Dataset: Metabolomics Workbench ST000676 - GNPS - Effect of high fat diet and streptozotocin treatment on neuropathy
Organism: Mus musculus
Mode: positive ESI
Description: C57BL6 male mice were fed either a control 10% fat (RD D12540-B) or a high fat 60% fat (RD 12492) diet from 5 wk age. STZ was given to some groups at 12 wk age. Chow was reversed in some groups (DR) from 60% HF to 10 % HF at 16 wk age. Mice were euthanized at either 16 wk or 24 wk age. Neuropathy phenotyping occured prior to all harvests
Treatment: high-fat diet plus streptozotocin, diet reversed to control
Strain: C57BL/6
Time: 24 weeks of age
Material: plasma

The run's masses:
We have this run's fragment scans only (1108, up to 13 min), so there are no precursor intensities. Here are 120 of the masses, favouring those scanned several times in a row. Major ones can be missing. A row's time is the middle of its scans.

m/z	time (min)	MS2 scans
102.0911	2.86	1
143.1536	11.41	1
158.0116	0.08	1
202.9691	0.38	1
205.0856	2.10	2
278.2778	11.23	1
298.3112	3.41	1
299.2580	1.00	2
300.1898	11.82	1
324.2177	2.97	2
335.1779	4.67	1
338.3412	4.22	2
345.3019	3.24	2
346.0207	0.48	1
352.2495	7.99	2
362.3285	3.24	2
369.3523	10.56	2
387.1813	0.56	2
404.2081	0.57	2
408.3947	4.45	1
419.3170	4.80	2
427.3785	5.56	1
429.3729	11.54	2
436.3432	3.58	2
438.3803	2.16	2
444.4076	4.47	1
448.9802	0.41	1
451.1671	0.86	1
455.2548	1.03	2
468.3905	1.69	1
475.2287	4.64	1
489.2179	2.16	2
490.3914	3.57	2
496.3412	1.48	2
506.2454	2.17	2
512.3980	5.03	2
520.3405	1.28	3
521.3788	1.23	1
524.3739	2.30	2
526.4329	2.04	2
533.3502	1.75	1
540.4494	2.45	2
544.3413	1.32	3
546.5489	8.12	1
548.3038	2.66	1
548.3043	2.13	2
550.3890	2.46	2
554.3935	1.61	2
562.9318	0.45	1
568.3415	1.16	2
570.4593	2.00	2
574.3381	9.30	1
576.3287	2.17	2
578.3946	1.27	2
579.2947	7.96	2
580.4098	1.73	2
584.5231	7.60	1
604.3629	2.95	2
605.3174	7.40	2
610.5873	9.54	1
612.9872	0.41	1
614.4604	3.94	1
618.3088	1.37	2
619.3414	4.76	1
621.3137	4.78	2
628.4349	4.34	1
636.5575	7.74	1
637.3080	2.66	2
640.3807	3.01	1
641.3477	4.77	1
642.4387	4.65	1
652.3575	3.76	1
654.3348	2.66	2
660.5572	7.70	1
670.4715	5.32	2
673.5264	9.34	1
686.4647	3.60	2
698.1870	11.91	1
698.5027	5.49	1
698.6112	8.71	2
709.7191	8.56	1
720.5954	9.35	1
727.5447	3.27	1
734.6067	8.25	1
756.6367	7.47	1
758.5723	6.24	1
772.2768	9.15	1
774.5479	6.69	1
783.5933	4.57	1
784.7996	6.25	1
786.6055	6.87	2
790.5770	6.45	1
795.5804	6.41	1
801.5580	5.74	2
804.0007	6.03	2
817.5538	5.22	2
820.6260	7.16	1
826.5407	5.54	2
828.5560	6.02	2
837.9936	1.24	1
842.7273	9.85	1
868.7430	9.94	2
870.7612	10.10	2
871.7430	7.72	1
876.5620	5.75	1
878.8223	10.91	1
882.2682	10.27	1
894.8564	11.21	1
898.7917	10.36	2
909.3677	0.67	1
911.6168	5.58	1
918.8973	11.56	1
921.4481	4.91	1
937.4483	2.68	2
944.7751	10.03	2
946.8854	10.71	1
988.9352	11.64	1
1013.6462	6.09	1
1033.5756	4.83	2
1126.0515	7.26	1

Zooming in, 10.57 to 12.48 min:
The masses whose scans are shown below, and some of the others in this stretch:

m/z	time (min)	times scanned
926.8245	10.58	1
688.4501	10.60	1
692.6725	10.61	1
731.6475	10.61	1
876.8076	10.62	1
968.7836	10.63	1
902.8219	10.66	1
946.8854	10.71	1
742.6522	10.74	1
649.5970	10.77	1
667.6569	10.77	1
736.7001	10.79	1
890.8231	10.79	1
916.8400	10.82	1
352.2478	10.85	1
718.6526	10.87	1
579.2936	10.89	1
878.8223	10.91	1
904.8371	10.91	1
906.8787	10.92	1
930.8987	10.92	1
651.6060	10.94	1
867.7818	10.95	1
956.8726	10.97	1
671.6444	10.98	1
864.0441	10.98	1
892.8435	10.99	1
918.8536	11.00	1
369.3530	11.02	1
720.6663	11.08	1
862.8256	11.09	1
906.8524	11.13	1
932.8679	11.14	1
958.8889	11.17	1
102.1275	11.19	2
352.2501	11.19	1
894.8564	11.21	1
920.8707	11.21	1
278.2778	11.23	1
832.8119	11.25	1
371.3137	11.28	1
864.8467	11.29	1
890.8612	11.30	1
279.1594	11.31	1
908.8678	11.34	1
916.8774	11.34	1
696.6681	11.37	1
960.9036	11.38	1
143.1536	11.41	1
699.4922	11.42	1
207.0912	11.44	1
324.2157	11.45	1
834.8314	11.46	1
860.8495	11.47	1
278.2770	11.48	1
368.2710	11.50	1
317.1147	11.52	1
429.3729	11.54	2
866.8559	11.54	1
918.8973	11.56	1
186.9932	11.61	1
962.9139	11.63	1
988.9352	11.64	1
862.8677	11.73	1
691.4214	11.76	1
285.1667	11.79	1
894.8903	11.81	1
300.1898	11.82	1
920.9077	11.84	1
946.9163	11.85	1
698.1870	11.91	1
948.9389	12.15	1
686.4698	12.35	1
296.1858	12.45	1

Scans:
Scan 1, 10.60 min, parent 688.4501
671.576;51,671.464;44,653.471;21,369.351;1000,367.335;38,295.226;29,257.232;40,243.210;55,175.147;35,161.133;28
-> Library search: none. Candidate ion formulas, none certain: C32H66NO14+ 0.09.

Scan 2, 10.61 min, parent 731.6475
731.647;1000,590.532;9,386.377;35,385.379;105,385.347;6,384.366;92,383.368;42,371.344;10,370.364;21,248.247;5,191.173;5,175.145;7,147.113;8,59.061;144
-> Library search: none. Candidate ion formulas, none certain: C49H83N2O2+ 0.11. Fragments with one fitting formula: 59.061 C2H7N2+.

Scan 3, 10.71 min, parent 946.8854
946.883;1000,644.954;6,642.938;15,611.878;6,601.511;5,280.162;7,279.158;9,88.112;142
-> Ion formula probably C60H116NO6+.
Peak formulas, by exact mass:
- 279.158 = C16H23O4+
- 946.883 = C60H116NO6+ precursor

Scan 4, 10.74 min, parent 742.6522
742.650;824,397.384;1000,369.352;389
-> [M+NH4]+ of C51H80O2; probably SE 29:1/22:6, CCC=CCC=CCC=CCC=CCC=CCC=CCCC(=O)OC1CCC2(C)C(=CCC3C2CCC2(C)C(C(C)CCC(CC)C(C)C)CCC32)C1 or a near isomer. Class: Steroids and steroid derivatives.
Peak formulas, by exact mass:
- 369.352 = C27H45+
- 397.384 = C29H49+
- 742.650 = C51H84NO2+ precursor

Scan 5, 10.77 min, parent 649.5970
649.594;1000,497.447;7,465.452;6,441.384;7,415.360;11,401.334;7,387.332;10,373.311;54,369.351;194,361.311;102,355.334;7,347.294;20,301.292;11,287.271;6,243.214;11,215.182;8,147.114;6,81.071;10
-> A weak lead: CE 18:2, C45H76O2, [M+H]+.
Peak formulas, by exact mass:
- 81.071 = C6H9+
- 347.294 = C23H39O2+
- 361.311 = C24H41O2+
- 369.351 = C27H45+
- 373.311 = C25H41O2+
- 649.594 = C45H77O2+ precursor

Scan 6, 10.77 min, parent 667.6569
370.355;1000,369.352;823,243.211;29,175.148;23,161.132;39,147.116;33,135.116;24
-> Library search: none. Candidate ion formulas, none certain: C45H83N2O+ 0.09.

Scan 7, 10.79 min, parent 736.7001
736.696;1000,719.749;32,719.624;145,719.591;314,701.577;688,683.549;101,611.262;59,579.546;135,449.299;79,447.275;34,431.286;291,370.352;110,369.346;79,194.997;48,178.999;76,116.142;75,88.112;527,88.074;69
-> Ion formula C50H90NO2+; adduct and structure open. A better scan would help confirm this.

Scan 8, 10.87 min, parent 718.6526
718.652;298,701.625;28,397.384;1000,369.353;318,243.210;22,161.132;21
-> Tentatively SE 29:1/20:4, CCC=CCC=CCC=CCC=CCCCCCCC(=O)OC1CCC2(C)C(=CCC3C2CCC2(C)C(C(C)CCC(CC)C(C)C)CCC32)C1 or a related isomer (C49H80O2, [M+NH4]+).
Peak formulas, by exact mass:
- 369.353 = C27H45+
- 397.384 = C29H49+
- 718.652 = C49H84NO2+ precursor

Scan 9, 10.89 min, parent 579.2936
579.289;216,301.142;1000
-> Ion formula probably C32H44NaO8+. A better scan would help confirm this.

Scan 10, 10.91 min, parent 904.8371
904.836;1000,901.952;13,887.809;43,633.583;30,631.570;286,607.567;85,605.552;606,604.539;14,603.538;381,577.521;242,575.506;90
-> Ion formula C57H110NO6+; adduct and structure open. Class: Glycerolipids.
Peak formulas, by exact mass:
- 575.506 = C37H67O4+
- 577.521 = C37H69O4+
- 603.538 = C39H71O4+
- 605.552 = C39H73O4+
- 607.567 = C39H75O4+
- 633.583 = C41H77O4+
- 887.809 = C57H107O6+ (loss of NH3)
- 904.836 = C57H110NO6+ precursor

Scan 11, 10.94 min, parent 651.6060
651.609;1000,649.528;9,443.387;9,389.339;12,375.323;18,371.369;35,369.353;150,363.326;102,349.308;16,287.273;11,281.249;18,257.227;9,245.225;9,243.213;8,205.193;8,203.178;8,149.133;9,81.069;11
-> A weak lead: CE 18:1, C45H78O2, [M+H]+.
Peak formulas, by exact mass:
- 81.069 = C6H9+
- 149.133 = C11H17+
- 203.178 = C15H23+
- 205.193 = C15H25+
- 245.225 = C18H29+
- 257.227 = C19H29+
- 287.273 = C21H35+
- 349.308 = C23H41O2+
- 363.326 = C24H43O2+
- 369.353 = C27H45+
- 371.369 = C27H47+
- 375.323 = C25H43O2+
- 389.339 = C26H45O2+
- 443.387 = C30H51O2+
- 651.609 = C45H79O2+ precursor

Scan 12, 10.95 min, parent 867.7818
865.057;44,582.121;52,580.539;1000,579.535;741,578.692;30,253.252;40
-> Ion formula probably C55H104NaO5+.
Peak formulas, by exact mass:
- 253.252 = C17H33O+

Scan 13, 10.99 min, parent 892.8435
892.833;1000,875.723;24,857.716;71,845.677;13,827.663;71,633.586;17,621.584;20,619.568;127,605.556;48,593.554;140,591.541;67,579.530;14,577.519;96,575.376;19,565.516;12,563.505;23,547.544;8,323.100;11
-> Ion formula C56H110NO6+; adduct and structure open. A better scan would help confirm this.

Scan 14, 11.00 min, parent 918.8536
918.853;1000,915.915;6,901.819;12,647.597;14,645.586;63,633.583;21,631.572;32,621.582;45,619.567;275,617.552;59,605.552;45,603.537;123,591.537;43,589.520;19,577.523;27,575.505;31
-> Ion formula C58H112NO6+; adduct and structure open. Class: Glycerolipids.
Peak formulas, by exact mass:
- 575.505 = C37H67O4+
- 589.520 = C38H69O4+
- 591.537 = C38H71O4+
- 603.537 = C39H71O4+
- 605.552 = C39H73O4+
- 617.552 = C40H73O4+
- 619.567 = C40H75O4+
- 621.582 = C40H77O4+
- 633.583 = C41H77O4+
- 647.597 = C42H79O4+
- 901.819 = C58H109O6+ (loss of NH3)
- 918.853 = C58H112NO6+ precursor

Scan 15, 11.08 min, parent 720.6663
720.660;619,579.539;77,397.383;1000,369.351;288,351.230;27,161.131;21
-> C49H86NO2+; most likely C49H82O2 as [M+NH4]+. No structure assigned.
Candidates for C49H82O2 [M+NH4]+, with the chance of each:
- CCC=CCC=CCC=CCCCCCCCCCC(=O)OC1CCC2(C)C(=CCC3C2CCC2(C)C(C(C)CCC(CC)C(C)C)CCC32)C1 0.43
- not listed 0.57
Peak formulas, by exact mass:
- 369.351 = C27H45+
- 397.383 = C29H49+
- 720.660 = C49H86NO2+ precursor

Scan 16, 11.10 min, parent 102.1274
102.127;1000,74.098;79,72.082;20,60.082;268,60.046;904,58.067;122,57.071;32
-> Ion formula probably C6H16N+. Possibly formed in the source. Some main peaks are unassigned, so the spectrum may be mixed.

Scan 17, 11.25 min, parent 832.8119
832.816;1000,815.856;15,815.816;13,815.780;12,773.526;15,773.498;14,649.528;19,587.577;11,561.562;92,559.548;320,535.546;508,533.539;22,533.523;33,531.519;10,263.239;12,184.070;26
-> Ion formula probably C54H106NO4+. Another ion of the same compound would help confirm this.
Peak formulas, by exact mass:
- 533.523 = C36H69O2+
- 535.546 = C36H71O2+
- 559.548 = C38H71O2+
- 561.562 = C38H73O2+
- 832.816 = C54H106NO4+ precursor

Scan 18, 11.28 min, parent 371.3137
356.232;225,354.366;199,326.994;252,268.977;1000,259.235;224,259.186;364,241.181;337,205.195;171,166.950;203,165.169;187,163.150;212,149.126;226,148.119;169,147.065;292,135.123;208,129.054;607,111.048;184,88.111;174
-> Ion formula probably C22H43O4+. A better scan would help confirm this.

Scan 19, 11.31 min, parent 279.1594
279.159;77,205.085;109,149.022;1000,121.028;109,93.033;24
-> Tentatively Dibutyl phthalate, CCCCOC(=O)c1ccccc1C(=O)OCCCC or a related isomer (C16H22O4, [M+H]+).
Peak formulas, by exact mass:
- 121.028 = C7H5O2+ (loss of C9H18O2)
- 149.022 = C8H5O3+ (loss of C8H18O)
- 205.085 = C12H13O3+ (loss of C4H10O)
- 279.159 = C16H23O4+ precursor

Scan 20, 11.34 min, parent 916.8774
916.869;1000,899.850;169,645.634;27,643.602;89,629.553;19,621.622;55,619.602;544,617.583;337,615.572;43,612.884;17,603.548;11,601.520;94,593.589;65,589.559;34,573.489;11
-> Ion formula probably C59H114NO5+.
Peak formulas, by exact mass:
- 589.559 = C39H73O3+
- 593.589 = C39H77O3+
- 615.572 = C41H75O3+
- 617.583 = C41H77O3+
- 619.602 = C41H79O3+
- 643.602 = C43H79O3+
- 916.869 = C59H114NO5+ precursor

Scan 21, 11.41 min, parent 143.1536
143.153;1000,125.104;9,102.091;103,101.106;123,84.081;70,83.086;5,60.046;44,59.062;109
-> C8H19N2+; most likely C8H18N2 as [M+H]+. No structure assigned. Class: Organonitrogen compounds.
Candidates for C8H18N2 [M+H]+, with the chance of each:
- N,N'-di(propan-2-yl)ethene-1,2-diamine, CC(C)NC=CNC(C)C 0.06
- N,N'-di(propan-2-yl)ethanimidamide, CC(=NC(C)C)NC(C)C 0.06
- not listed 0.88
Peak formulas, by exact mass:
- 59.062 = C2H7N2+ (loss of C6H12)
- 83.086 = C6H11+ (loss of C2H8N2)
- 84.081 = C5H10N+ (loss of C3H9N)
- 101.106 = C5H13N2+ (loss of C3H6)
- 143.153 = C8H19N2+ precursor

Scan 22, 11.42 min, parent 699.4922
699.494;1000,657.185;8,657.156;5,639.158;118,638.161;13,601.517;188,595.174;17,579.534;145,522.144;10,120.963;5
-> C37H73NaO8P+; most likely C37H73O8P as [M+Na]+. No structure assigned. Class: Glycerophospholipids.
Peak formulas, by exact mass:
- 579.534 = C35H72NaO4+ (loss of C2HO4P)
- 601.517 = C37H70NaO4+ (loss of H3PO4)
- 699.494 = C37H73NaO8P+ precursor

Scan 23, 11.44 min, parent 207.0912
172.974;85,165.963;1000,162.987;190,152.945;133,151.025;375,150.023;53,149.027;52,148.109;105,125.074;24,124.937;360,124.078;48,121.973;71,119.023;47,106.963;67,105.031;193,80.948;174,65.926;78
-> Likely calcium adduct ion: CaC8H18NONa+.

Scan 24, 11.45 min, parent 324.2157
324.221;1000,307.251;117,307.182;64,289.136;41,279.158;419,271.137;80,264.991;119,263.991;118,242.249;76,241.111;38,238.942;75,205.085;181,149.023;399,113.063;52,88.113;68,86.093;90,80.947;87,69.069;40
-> Ion formula probably C18H30NO4+. A better scan would help confirm this.

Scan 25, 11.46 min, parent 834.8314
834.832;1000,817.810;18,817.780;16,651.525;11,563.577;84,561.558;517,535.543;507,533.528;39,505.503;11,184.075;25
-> Ion formula probably C54H108NO4+. Class: Fatty Acyls.
Peak formulas, by exact mass:
- 533.528 = C36H69O2+
- 535.543 = C36H71O2+
- 561.558 = C38H73O2+
- 563.577 = C38H75O2+
- 834.832 = C54H108NO4+ precursor

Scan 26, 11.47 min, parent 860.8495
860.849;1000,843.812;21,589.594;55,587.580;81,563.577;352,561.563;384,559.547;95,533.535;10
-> Ion formula probably C56H110NO4+.
Candidates for C56H106O4 [M+NH4]+, with the chance of each:
- CCCCCC=CCC=CCCCCCCCC(=O)OCCCCCCCCCCCCCCCCCCCCCCCCCCCCCCCCCCCCCC(=O)O 0.48
- not listed 0.52
Peak formulas, by exact mass:
- 559.547 = C38H71O2+
- 561.563 = C38H73O2+
- 563.577 = C38H75O2+
- 589.594 = C40H77O2+
- 843.812 = C56H107O4+ (loss of NH3)
- 860.849 = C56H110NO4+ precursor

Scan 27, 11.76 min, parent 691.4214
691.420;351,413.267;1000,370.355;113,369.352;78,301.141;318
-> Ion formula C40H60NaO8+; adduct and structure open. A better scan would help confirm this.
Peak formulas, by exact mass:
- 369.352 = C27H45+
- 691.420 = C40H60NaO8+ precursor

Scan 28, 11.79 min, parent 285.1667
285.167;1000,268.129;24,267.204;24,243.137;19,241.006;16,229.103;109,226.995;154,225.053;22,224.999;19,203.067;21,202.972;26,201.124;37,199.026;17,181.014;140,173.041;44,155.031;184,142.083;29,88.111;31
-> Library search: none. No confident formula. Neutral losses: C4H8 to 229.103. Fragments with one fitting formula: 88.111 C5H14N+.

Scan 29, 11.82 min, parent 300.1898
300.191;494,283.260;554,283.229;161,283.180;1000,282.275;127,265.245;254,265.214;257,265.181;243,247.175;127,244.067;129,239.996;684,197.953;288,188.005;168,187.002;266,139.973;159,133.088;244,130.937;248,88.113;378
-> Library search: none. No confident formula.

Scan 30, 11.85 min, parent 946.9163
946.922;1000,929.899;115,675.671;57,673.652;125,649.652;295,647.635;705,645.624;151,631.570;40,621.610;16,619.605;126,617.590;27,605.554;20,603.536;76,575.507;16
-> Ion formula probably C61H120NO5+.
Peak formulas, by exact mass:
- 619.605 = C41H79O3+
- 647.635 = C43H83O3+
- 649.652 = C43H85O3+
- 673.652 = C45H85O3+
- 946.922 = C61H120NO5+ precursor

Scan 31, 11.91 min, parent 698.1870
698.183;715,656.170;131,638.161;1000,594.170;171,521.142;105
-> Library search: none. No confident formula. Neutral losses: C2H2O to 656.170, C2H4O2 to 638.161.

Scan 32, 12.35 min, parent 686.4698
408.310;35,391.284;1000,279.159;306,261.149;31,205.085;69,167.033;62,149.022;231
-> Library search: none. Candidate ion formulas, none certain: C40H64NO8+ 0.11.

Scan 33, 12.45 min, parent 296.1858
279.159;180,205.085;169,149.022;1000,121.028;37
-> [M+NH4]+ of C16H22O4; probably Dibutyl phthalate, CCCCOC(=O)c1ccccc1C(=O)OCCCC or a near isomer.
Candidates for C16H22O4 [M+NH4]+, with the chance of each:
- Dibutyl phthalate, CCCCOC(=O)c1ccccc1C(=O)OCCCC 0.45
- Diisobutyl phthalate, CC(C)COC(=O)c1ccccc1C(=O)OCC(C)C 0.03
- not listed 0.52
Peak formulas, by exact mass:
- 149.022 = C8H5O3+
- 279.159 = C16H23O4+ (loss of NH3)

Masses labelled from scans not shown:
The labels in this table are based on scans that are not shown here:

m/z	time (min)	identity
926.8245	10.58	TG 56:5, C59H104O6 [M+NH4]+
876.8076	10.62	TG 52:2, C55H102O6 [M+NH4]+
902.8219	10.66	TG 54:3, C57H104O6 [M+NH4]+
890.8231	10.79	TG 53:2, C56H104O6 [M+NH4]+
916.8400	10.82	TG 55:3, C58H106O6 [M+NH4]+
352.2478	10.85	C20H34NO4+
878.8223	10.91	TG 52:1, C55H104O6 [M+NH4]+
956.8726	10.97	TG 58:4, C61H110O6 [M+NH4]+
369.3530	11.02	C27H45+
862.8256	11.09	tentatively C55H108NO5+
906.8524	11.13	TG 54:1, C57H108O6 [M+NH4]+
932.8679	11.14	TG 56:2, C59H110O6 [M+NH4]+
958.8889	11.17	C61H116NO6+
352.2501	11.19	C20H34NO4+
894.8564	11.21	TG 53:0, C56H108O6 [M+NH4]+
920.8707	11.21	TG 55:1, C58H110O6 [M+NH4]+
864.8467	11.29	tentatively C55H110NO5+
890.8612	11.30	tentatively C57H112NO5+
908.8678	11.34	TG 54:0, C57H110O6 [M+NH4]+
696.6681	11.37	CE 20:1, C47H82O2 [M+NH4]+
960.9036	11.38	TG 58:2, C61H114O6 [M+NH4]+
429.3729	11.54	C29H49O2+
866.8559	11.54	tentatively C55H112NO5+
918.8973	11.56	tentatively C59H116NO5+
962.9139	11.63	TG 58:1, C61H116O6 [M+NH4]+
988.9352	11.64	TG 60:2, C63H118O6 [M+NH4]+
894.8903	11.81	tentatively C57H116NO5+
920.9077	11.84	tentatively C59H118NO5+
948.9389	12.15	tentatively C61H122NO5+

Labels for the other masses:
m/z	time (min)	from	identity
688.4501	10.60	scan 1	unassigned
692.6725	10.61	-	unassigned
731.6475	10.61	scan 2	unassigned
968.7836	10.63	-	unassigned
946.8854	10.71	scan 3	tentatively C60H116NO6+
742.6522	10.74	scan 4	likely SE 29:1/22:6 or an isomer, C51H80O2 [M+NH4]+
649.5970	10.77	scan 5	tentatively CE 18:2, C45H76O2 [M+H]+
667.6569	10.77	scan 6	unassigned
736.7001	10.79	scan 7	probably C50H90NO2+
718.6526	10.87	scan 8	tentatively SE 29:1/20:4 or an isomer, C49H80O2 [M+NH4]+
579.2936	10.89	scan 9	tentatively C32H44NaO8+
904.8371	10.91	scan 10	C57H110NO6+
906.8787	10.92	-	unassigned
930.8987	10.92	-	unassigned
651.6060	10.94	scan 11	tentatively CE 18:1, C45H78O2 [M+H]+
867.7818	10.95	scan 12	tentatively C55H104NaO5+
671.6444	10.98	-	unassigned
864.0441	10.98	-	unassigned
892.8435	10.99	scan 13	probably C56H110NO6+
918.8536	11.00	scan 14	C58H112NO6+
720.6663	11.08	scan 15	probably C49H82O2 [M+NH4]+
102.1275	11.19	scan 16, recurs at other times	tentatively C6H16N+ (the spectrum may be mixed) (perhaps background, or a peak's tail)
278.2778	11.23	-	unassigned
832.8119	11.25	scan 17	tentatively C54H106NO4+
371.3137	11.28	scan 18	tentatively C22H43O4+
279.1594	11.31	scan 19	tentatively Dibutyl phthalate or an isomer, C16H22O4 [M+H]+, usually a lab contaminant
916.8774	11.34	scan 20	tentatively C59H114NO5+
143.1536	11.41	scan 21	probably C8H18N2 [M+H]+
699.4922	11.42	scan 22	probably C37H73O8P [M+Na]+
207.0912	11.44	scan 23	probably a calcium adduct ion
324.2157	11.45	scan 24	tentatively C18H30NO4+
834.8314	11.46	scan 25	tentatively C54H108NO4+
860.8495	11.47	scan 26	tentatively C56H110NO4+
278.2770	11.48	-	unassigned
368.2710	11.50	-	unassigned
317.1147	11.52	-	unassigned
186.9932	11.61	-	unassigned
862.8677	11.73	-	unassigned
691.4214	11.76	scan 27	probably C40H60NaO8+
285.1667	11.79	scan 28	unassigned
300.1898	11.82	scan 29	unassigned
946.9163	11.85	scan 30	tentatively C61H120NO5+
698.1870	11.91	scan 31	unassigned
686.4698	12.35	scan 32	unassigned
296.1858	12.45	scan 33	likely Dibutyl phthalate or an isomer, C16H22O4 [M+NH4]+, usually a lab contaminant